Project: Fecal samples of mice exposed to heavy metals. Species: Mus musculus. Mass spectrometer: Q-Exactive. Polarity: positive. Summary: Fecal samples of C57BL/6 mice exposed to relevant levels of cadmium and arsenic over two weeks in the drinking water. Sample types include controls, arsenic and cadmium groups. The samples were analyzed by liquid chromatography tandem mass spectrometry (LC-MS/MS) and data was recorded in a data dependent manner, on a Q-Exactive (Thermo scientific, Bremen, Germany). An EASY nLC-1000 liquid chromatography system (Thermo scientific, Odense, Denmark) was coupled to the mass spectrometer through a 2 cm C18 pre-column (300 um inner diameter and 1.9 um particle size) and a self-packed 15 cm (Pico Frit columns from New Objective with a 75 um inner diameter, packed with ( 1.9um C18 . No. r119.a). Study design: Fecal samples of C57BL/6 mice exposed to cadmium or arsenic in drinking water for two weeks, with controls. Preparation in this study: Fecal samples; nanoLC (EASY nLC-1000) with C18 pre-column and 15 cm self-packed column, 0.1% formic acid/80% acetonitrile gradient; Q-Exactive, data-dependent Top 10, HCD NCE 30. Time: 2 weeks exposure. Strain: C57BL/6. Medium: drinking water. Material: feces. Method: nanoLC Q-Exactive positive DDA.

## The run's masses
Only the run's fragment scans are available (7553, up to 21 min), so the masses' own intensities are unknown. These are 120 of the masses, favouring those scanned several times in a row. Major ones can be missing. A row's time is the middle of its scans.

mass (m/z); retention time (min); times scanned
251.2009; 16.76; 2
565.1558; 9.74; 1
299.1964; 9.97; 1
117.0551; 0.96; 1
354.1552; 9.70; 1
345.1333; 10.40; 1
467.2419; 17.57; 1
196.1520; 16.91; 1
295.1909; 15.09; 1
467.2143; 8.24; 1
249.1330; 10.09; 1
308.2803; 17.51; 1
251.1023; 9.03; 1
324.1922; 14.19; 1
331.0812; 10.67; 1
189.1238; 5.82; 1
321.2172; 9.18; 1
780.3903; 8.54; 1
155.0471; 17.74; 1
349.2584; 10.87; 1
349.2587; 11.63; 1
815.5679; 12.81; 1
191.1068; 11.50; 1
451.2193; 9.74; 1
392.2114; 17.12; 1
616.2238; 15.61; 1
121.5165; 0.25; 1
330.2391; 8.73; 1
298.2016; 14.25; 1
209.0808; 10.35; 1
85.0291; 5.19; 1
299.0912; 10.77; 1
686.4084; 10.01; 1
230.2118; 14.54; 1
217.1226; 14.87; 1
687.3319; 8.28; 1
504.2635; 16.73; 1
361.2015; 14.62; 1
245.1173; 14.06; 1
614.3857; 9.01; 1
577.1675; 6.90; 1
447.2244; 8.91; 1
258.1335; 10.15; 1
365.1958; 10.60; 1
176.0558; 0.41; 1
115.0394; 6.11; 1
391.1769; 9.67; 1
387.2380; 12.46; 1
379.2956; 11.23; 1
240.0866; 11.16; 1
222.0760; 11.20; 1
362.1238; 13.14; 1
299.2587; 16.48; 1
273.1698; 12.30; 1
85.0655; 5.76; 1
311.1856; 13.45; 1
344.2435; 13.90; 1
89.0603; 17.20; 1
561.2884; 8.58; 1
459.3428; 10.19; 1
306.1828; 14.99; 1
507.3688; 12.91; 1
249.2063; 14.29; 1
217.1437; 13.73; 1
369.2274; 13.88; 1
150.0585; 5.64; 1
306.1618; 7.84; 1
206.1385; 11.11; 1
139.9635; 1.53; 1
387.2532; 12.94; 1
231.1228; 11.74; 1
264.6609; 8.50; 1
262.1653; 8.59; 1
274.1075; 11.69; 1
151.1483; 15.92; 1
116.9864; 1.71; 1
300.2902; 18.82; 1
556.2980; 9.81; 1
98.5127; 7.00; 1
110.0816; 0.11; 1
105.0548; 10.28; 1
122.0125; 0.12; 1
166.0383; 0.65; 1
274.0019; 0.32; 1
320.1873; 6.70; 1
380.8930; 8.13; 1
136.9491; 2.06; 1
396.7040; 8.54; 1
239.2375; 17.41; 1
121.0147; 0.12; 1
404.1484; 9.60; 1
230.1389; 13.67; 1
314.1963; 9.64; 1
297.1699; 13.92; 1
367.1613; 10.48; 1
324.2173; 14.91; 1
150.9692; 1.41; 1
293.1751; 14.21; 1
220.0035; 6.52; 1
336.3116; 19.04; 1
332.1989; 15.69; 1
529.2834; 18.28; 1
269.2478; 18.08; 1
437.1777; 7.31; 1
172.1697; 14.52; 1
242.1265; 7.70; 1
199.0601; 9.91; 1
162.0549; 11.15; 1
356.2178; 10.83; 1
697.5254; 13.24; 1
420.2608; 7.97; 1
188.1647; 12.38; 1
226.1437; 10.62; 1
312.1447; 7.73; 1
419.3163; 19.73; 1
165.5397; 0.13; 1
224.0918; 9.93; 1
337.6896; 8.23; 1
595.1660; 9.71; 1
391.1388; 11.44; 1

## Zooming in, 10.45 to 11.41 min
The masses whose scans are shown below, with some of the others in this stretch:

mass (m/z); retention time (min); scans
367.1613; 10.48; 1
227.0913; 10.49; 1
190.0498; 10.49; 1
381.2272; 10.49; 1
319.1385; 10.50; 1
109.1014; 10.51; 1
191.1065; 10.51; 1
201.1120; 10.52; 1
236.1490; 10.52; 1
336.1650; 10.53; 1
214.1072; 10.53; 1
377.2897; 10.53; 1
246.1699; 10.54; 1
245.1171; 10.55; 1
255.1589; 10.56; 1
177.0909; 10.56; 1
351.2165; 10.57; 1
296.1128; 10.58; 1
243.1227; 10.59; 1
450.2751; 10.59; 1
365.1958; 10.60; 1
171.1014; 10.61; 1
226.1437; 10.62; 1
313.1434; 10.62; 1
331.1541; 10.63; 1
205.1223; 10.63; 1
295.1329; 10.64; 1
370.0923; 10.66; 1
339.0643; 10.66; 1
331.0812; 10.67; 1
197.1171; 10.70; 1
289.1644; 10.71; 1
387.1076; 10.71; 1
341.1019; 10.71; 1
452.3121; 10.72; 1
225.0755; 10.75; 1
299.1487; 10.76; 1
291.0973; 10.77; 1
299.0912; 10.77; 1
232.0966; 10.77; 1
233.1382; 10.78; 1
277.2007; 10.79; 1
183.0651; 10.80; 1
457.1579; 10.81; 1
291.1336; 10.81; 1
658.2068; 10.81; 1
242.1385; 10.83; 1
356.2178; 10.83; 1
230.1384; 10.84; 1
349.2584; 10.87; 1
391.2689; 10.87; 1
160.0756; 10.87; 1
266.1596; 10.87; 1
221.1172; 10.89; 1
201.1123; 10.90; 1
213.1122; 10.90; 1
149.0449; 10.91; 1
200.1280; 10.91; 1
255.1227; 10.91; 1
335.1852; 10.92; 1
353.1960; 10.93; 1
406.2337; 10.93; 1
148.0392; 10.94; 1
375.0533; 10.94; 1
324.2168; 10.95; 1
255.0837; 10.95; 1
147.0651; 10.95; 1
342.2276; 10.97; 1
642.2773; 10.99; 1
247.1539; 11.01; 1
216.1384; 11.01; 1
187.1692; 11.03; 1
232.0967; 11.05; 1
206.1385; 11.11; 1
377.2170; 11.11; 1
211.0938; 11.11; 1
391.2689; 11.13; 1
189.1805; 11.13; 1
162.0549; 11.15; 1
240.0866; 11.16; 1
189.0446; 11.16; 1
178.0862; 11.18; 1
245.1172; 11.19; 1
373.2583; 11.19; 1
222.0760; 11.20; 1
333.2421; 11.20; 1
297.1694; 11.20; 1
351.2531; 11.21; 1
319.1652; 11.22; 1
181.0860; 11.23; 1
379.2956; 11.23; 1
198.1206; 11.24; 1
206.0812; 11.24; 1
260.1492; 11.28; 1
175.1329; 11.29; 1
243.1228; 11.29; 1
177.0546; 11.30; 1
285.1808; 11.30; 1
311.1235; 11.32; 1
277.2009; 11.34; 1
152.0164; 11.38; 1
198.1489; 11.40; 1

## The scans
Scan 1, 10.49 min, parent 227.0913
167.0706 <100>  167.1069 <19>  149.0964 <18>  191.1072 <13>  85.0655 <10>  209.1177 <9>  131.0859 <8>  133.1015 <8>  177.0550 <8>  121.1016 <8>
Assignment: Neutral losses: C2H4O2 to 167.0706. The ion is C11H15O5+. This scan alone may not settle the call. Estimated probability 0.91.

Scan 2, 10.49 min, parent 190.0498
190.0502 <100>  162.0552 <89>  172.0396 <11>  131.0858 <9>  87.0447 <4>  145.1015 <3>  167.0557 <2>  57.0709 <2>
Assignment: Assigned ions: 172.0396 C10H6NO2+, 162.0552 C9H8NO2+. C10H8NO3+; most likely C10H7NO3 as [M+H]+. No structure assigned. Estimated probability 0.96.
Chance of each structure for C10H7NO3 [M+H]+:
Kynurenic acid, O=C(O)c1cc(=O)c2ccccc2[nH]1 (37%)
8-hydroxy-2-quinolinecarboxylic acid, O=C(O)c1ccc2cccc(O)c2n1 (16%)
3-Hydroxyquinoline-2-carboxylic acid, O=C(O)c1nc2ccccc2cc1O (6%)
none of these (41%)

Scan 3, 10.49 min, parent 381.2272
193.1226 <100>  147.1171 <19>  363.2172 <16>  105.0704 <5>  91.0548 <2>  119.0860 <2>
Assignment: Ion formula probably C21H33O6+. Another ion of the same compound would help confirm this. Estimated probability 0.58.

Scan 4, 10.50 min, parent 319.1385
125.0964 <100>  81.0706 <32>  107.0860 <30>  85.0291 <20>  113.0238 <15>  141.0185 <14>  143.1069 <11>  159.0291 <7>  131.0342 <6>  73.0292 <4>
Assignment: Assigned product ions: 141.0185 C6H5O4+, 125.0964 C8H13O+, 113.0238 C5H5O3+, 107.0860 C8H11+, 85.0291 C4H5O2+, 81.0706 C6H9+. The ion is C14H23O8+. Estimated probability 0.99.

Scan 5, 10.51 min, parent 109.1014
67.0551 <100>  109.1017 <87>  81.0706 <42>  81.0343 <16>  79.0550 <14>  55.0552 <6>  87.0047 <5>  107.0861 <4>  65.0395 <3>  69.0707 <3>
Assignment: The ion is C8H13+. Estimated probability 1.00.

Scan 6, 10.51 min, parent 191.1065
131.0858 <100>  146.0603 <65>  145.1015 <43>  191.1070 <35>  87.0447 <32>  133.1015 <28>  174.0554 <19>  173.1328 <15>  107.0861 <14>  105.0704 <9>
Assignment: Fragment formulas: 145.1015 C11H13+, 131.0858 C10H11+, 87.0447 C4H7O2+. The ion is C12H15O2+. Estimated probability 0.99.

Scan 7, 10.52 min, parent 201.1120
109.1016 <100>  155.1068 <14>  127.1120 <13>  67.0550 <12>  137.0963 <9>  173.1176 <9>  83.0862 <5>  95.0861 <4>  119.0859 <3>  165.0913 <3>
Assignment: Assigned ions: 155.1068 C9H15O2+, 109.1016 C8H13+. The ion is C10H17O4+. May be an in-source fragment. Estimated probability 1.00.

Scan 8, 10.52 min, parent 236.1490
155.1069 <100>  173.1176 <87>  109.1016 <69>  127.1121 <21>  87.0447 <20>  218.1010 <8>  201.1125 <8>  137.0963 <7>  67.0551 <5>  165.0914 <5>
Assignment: Assigned ions: 201.1125 C10H17O4+, 173.1176 C9H17O3+, 155.1069 C9H15O2+, 127.1121 C8H15O+, 109.1016 C8H13+, 87.0447 C4H7O2+. [M+NH4]+ of C10H18O5; best candidate, uncertain: 2-Hydroxydecanedioic acid, O=C(O)CCCCCCCC(O)C(=O)O. Estimated probability 0.52.
Chance of each structure for C10H18O5 [M+NH4]+:
2-Hydroxydecanedioic acid, O=C(O)CCCCCCCC(O)C(=O)O (52%)
none of these (48%)

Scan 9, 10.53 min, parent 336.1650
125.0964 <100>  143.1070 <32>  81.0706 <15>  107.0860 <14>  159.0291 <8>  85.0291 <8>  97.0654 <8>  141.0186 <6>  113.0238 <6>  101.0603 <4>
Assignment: Fragment formulas: 143.1070 C8H15O2+, 125.0964 C8H13O+, 107.0860 C8H11+, 81.0706 C6H9+. C14H26NO8+; most likely C14H22O8 as [M+NH4]+. No structure assigned. Estimated probability 0.94.

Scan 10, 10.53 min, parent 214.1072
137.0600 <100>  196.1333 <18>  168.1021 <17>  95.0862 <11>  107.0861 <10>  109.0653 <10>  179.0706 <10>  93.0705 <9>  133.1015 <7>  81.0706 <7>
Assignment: Assigned ions: 179.0706 C10H11O3+, 168.1021 C9H14NO2+, 137.0600 C8H9O2+, 109.0653 C7H9O+, 107.0861 C8H11+, 95.0862 C7H11+. C10H16NO4+; most likely C10H12O4 as [M+NH4]+. No structure assigned. Estimated probability 0.94.

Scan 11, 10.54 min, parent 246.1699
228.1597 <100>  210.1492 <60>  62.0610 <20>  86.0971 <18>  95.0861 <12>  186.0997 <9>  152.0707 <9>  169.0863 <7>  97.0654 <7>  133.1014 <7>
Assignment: Peaks explained: 228.1597 C12H22NO3+, 210.1492 C12H20NO2+. Ion formula probably C12H24NO4+. Estimated probability 0.84.

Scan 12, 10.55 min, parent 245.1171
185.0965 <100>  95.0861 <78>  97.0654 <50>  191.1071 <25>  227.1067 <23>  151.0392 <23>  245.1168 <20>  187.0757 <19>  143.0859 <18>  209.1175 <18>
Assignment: Assigned ions: 185.0965 C13H13O+, 97.0654 C6H9O+, 95.0861 C7H11+. Precursor ion composition C15H17O3+; no structure assigned.

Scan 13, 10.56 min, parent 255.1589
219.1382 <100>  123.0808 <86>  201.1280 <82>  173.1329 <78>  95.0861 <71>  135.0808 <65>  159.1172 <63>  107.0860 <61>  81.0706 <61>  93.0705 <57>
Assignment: Assigned ions: 219.1382 C14H19O2+, 201.1280 C14H17O+, 173.1329 C13H17+, 135.0808 C9H11O+, 123.0808 C8H11O+, 95.0861 C7H11+. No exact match. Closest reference: FA 18:2;O3 ([M+H-H2O]+ 311.2217), shifted by -56.0626 (-C4H8). 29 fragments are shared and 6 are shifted. That gives C14H23O4+. The formula is firmer than the structure.

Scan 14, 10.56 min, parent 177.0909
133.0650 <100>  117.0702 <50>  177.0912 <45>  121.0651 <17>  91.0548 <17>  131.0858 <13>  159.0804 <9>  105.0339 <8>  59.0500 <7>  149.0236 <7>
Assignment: Assigned ions: 133.0650 C9H9O+, 121.0651 C8H9O+, 117.0702 C9H9+, 91.0548 C7H7+. The ion is C11H13O2+. Estimated probability 0.95.

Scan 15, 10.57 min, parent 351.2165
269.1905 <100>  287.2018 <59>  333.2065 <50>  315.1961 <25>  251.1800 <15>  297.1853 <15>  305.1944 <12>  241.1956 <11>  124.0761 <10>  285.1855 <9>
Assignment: Fragments: 333.2065 C20H29O4+, 315.1961 C20H27O3+, 287.2018 C19H27O2+, 269.1905 C19H25O+. The ion is C20H31O5+. Estimated probability 1.00. Class: Prenol lipids.

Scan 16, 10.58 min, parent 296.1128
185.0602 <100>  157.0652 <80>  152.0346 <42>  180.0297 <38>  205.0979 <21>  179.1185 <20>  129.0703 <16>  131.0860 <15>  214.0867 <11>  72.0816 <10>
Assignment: C14H18NO6+; most likely C14H17NO6 as [M+H]+. No structure assigned. This scan alone may not settle the call. Estimated probability 0.82.

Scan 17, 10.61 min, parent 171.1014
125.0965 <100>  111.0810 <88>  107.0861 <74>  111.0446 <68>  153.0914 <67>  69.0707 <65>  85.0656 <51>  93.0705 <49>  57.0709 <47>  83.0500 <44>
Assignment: Assigned product ions: 153.0914 C9H13O2+, 125.0965 C8H13O+, 111.0810 C7H11O+, 111.0446 C6H7O2+. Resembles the [M+H]+ spectrum of Allyl hexanoate (C=CCOC(=O)CCCCC, m/z 157.1223); the precursor differs by +O -H2. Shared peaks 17, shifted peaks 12. Ion C9H15O3+, neutral C9H14O3. The link is tentative.

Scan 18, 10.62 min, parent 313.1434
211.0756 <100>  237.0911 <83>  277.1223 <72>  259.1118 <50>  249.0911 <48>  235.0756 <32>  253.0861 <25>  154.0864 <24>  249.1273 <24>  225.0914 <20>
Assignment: Reads as calcium adduct ion (CaC11H26N2O4Na+). Estimated probability 0.56.

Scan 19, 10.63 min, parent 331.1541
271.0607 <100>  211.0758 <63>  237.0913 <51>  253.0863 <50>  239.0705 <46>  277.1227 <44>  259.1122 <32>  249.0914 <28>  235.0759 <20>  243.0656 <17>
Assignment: Neutral losses: 3 H2O to 277.1227.

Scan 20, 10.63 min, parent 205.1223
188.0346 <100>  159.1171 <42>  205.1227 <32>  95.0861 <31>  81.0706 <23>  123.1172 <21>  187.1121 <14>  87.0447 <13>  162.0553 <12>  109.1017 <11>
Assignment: Neutral losses: H2O to 187.1121, CH2O2 to 159.1171. Assigned ions: 187.1121 C13H15O+, 159.1171 C12H15+, 123.1172 C9H15+, 95.0861 C7H11+, 87.0447 C4H7O2+, 81.0706 C6H9+. The ion is C13H17O2+. Estimated probability 0.99.

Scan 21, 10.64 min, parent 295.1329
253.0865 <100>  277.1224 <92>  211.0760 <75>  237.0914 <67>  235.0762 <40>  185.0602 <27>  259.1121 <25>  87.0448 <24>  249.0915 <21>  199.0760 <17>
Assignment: Neutral losses: H2O to 277.1224, 2 H2O to 259.1121, C3H6 to 253.0865, C2H6O to 249.0915. Tentative formulas, best first: C19H19O3+, score 0.88; C11H23N2O5S+, score 0.12. Under C19H19O3+: peaks explained: 277.1224 C19H17O2+, 253.0865 C16H13O3+, 211.0760 C14H11O2+.

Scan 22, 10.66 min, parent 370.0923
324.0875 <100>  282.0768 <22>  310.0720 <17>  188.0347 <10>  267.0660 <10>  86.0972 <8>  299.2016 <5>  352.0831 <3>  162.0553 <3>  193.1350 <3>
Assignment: Neutral losses: CH2O2 to 324.0875, C2H4O2 to 310.0720. Fragment formulas: 324.0875 C18H14NO5+, 310.0720 C17H12NO5+, 282.0768 C16H12NO4+, 267.0660 C16H11O4+, 188.0347 C10H6NO3+. Ion formula probably C19H16NO7+. Estimated probability 0.87.

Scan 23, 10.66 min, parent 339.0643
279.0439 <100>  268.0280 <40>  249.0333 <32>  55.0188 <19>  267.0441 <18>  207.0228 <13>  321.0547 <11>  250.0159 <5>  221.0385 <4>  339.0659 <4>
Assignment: Neutral losses: H2O to 321.0547, C2H4O2 to 279.0439, C5H8O4 to 207.0228. Tentative formulas, best first: C14H15N2O6S+, score 0.54. The first would be C14H14N2O6S as [M+H]+. Under C14H15N2O6S+: peaks explained: 279.0439 C12H11N2O4S+, 268.0280 C11H10NO5S+, 249.0333 C11H9N2O3S+, 55.0188 C3H3O+.

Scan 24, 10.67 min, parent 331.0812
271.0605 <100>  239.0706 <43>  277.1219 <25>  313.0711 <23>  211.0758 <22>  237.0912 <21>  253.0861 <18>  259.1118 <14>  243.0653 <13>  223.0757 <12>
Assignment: Fragment formulas: 271.0605 C15H11O5+, 239.0706 C15H11O3+. The ion is best explained as C17H15O7+.

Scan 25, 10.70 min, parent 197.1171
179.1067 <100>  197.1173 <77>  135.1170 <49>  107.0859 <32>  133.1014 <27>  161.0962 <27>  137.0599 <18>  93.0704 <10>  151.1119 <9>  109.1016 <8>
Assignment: The precursor loses H2O (water) to 179.1067, H4O2 (two waters) to 161.0962. [M+H]+ of Loliolide (C11H16O3); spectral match. CC1(C)CC(O)CC2(C)OC(=O)C=C12. Compound class: Benzofurans.

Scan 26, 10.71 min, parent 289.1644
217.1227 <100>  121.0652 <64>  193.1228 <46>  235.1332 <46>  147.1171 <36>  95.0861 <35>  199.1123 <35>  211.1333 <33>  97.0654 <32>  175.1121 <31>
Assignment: C14H25O6+; most likely C14H24O6 as [M+H]+. No structure assigned. Estimated probability 0.98.
Chance of each structure for C14H24O6 [M+H]+:
3,10-dihydroxy-4,9-dimethyldodec-6-enedioic acid, CC(CC=CCC(C)C(O)CC(=O)O)C(O)CC(=O)O (30%)
none of these (70%)

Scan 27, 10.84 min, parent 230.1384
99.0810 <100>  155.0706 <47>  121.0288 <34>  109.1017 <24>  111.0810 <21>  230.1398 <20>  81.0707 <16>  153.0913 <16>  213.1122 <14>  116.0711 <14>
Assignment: Neutral losses: NH3 to 213.1122. Fragments: 155.0706 C8H11O3+, 121.0288 C7H5O2+, 99.0810 C6H11O+. Ion formula probably C11H20NO4+. Estimated probability 0.87.

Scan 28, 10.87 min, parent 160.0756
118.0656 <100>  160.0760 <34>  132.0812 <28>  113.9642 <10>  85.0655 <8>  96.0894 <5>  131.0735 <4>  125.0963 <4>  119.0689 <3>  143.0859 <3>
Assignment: Assigned product ions: 132.0812 C9H10N+, 118.0656 C8H8N+. The ion is C10H10NO+. May be an in-source fragment. Estimated probability 1.00.

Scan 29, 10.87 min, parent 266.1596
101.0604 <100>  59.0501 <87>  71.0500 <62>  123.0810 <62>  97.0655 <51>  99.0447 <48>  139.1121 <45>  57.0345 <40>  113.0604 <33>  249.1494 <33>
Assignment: Fragments: 101.0604 C5H9O2+, 59.0501 C3H7O+. The ion is C11H24NO6+. Estimated probability 0.94.

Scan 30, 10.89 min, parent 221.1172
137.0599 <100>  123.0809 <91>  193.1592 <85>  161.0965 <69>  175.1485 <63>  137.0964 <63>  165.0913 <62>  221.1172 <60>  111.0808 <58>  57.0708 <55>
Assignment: Neutral losses: C2H4O2 to 161.0965. Fragments: 137.0599 C8H9O2+, 123.0809 C8H11O+. C13H17O3+; most likely C13H16O3 as [M+H]+. No structure assigned. Estimated probability 0.84.

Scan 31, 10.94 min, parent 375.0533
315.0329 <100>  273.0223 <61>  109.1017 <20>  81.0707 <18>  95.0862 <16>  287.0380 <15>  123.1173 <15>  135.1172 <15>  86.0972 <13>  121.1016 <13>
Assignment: Neutral losses: C2H4O2 to 315.0329. Small ions: 135.1172 C10H15+, 123.1173 C9H15+, 109.1017 C8H13+, 95.0862 C7H11+, 81.0707 C6H9+.

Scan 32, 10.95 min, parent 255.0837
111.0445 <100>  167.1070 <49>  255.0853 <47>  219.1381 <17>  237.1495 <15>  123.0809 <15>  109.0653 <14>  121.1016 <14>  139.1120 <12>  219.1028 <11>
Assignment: Assigned product ions: 123.0809 C8H11O+, 111.0445 C6H7O2+, 109.0653 C7H9O+. Ion formula probably C10H16NaO6+. Estimated probability 0.57.

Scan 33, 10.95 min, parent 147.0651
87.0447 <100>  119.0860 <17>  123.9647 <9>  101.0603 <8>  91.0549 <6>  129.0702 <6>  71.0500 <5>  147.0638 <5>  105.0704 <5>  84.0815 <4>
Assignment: Peaks explained: 101.0603 C5H9O2+, 87.0447 C4H7O2+, 71.0500 C4H7O+. C6H11O4+; most likely C6H10O4 as [M+H]+. No structure assigned. Estimated probability 0.95.
Chance of each structure for C6H10O4 [M+H]+:
Monomethyl glutaric acid, COC(=O)CCCC(=O)O (23%)
COC(=O)C(O)CC(C)=O (4%)
Haliclonol, O=C1CC(CO)OCC1O (4%)
none of these (69%)

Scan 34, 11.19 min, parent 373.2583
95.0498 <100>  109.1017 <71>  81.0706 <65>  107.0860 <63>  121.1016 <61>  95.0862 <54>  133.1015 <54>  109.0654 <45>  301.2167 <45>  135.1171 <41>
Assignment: Assigned product ions: 121.1016 C9H13+, 109.1017 C8H13+, 107.0860 C8H11+, 95.0862 C7H11+, 95.0498 C6H7O+, 81.0706 C6H9+. C20H37O6+; most likely C20H36O6 as [M+H]+. No structure assigned. Estimated probability 0.80.

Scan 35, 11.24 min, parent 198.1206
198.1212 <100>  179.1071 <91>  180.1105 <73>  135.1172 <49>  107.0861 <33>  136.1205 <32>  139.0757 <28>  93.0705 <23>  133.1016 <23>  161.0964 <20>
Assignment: Neutral losses: H2O to 180.1105. Likely Loliolide, CC1(C)CC(O)CC2(C)OC(=O)C=C12 (C11H16O3, [M+H]+). Estimated probability 0.79. Class: Benzofurans. The selected precursor is its M+1 isotope peak.

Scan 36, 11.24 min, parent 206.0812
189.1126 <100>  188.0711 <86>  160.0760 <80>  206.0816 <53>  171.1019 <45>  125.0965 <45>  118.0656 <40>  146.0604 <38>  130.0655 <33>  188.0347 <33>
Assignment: Neutral losses: H2O to 188.0711, CH2O2 to 160.0760, C2H4O2 to 146.0604. Peaks explained: 188.0711 C11H10NO2+, 160.0760 C10H10NO+, 146.0604 C9H8NO+, 130.0655 C9H8N+, 118.0656 C8H8N+. The ion is C11H12NO3+. Estimated probability 0.99.

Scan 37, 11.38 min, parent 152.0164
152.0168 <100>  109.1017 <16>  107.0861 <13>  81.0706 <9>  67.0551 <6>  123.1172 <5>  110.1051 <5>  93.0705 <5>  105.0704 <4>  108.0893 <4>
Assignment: No annotation.

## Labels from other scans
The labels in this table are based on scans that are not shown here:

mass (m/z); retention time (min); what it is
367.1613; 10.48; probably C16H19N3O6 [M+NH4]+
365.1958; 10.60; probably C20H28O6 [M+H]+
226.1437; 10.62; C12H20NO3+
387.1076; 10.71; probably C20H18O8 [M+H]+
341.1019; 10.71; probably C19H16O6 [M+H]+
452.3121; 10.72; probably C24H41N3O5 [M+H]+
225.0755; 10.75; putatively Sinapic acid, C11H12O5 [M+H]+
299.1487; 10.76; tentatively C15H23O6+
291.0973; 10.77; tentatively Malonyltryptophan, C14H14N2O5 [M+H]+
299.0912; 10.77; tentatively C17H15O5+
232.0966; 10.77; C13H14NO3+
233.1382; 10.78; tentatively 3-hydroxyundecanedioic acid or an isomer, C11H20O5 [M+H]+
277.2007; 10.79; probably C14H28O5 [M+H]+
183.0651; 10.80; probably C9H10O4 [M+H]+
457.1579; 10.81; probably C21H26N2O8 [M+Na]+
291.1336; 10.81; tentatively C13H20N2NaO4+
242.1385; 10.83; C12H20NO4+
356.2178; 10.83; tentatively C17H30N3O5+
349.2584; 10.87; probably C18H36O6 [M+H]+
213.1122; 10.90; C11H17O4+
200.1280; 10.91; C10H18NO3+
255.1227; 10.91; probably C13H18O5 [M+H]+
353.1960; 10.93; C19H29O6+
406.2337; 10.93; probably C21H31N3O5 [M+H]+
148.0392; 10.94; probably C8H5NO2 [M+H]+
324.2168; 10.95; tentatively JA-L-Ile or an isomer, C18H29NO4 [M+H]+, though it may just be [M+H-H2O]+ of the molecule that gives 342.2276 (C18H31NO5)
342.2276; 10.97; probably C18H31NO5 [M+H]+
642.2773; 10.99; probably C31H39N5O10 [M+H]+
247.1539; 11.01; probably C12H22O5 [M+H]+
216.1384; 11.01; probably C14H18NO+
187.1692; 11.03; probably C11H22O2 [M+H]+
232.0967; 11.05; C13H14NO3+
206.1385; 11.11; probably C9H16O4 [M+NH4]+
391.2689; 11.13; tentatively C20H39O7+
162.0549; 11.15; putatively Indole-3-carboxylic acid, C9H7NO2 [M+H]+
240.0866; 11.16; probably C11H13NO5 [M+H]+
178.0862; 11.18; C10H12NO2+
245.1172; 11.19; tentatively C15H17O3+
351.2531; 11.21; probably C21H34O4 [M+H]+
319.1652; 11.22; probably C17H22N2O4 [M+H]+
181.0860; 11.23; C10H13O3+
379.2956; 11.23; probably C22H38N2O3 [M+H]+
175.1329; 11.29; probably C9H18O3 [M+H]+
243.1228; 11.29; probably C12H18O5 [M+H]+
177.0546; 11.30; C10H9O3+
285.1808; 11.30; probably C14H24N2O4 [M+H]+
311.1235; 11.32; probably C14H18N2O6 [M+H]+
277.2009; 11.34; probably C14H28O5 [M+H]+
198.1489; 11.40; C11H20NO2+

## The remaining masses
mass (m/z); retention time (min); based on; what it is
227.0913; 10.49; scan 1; probably C11H15O5+
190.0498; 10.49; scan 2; probably C10H7NO3 [M+H]+
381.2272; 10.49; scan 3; tentatively C21H33O6+
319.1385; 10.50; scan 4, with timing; probably [M+H]+ of the molecule that gives 336.1650 (C14H22O8)
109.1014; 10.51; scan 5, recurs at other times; C8H13+ (perhaps background, or a peak's tail)
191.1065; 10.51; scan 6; C12H15O2+
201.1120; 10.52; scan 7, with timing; probably [M+H-H2O]+ of the molecule that gives 236.1490 (tentatively 2-Hydroxydecanedioic acid)
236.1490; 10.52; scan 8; tentatively 2-Hydroxydecanedioic acid, C10H18O5 [M+NH4]+
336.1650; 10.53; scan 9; probably C14H22O8 [M+NH4]+
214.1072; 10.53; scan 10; probably C10H12O4 [M+NH4]+
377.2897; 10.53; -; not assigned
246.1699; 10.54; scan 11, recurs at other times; tentatively C12H24NO4+ (perhaps background, or a peak's tail)
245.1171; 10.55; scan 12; C15H17O3+
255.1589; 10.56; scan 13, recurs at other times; C14H23O4+ (perhaps background, or a peak's tail)
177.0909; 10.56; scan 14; C11H13O2+
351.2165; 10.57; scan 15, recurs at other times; C20H31O5+ (perhaps background, or a peak's tail)
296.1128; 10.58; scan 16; probably C14H17NO6 [M+H]+
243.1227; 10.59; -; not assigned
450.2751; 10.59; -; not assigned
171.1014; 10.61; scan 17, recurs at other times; probably C9H14O3 [M+H]+ (perhaps background, or a peak's tail)
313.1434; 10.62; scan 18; probably a calcium adduct ion
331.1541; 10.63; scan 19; not assigned
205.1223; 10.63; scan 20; C13H17O2+
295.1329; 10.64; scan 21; not assigned
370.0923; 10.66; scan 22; tentatively C19H16NO7+
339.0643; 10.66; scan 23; not assigned
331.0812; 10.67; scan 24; C17H15O7+
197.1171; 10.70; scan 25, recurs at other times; putatively Loliolide, C11H16O3 [M+H]+ (perhaps background, or a peak's tail)
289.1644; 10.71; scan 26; probably C14H24O6 [M+H]+
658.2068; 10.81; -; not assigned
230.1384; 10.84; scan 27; tentatively C11H20NO4+
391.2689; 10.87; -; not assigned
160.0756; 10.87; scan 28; C10H10NO+
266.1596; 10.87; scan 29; C11H24NO6+
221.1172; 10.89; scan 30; probably C13H16O3 [M+H]+
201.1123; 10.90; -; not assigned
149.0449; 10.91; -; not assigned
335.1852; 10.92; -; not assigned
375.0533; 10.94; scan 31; not assigned
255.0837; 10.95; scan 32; tentatively C10H16NaO6+
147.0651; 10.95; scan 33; probably C6H10O4 [M+H]+
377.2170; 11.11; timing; probably [2M+H]+ of the molecule that gives 206.1385 (C9H16O4)
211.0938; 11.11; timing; probably [M+Na]+ of the molecule that gives 206.1385 (C9H16O4)
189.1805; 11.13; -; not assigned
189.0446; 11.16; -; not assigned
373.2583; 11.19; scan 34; probably C20H36O6 [M+H]+
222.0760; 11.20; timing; probably [M+H-H2O]+ of the molecule that gives 240.0866 (C11H13NO5)
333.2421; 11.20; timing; probably [M+H-H2O]+ of the molecule that gives 351.2531 (C21H34O4)
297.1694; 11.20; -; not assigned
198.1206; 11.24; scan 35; perhaps an isotope peak of C11H17O3+
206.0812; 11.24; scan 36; C11H12NO3+
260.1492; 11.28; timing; probably [M+NH4]+ of the molecule that gives 243.1228 (C12H18O5)
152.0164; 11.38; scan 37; not assigned

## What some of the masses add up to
- At 10.52 min, 2 masses probably come from one molecule, tentatively 2-Hydroxydecanedioic acid (C10H18O5): 236.1490 [M+NH4]+ and 201.1120 [M+H-H2O]+.
- At 10.53 min, 2 masses probably come from one molecule, C14H22O8: 336.1650 [M+NH4]+ and 319.1385 [M+H]+.
- At 11.11 min, 3 masses probably come from one molecule, C9H16O4: 206.1385 [M+NH4]+, 211.0938 [M+Na]+ and 377.2170 [2M+H]+.
- At 11.16 min, 2 masses probably come from one molecule, C11H13NO5: 240.0866 [M+H]+ and 222.0760 [M+H-H2O]+.
- At 11.21 min, 2 masses probably come from one molecule, C21H34O4: 351.2531 [M+H]+ and 333.2421 [M+H-H2O]+.
- At 11.29 min, 2 masses probably come from one molecule, C12H18O5: 243.1228 [M+H]+ and 260.1492 [M+NH4]+.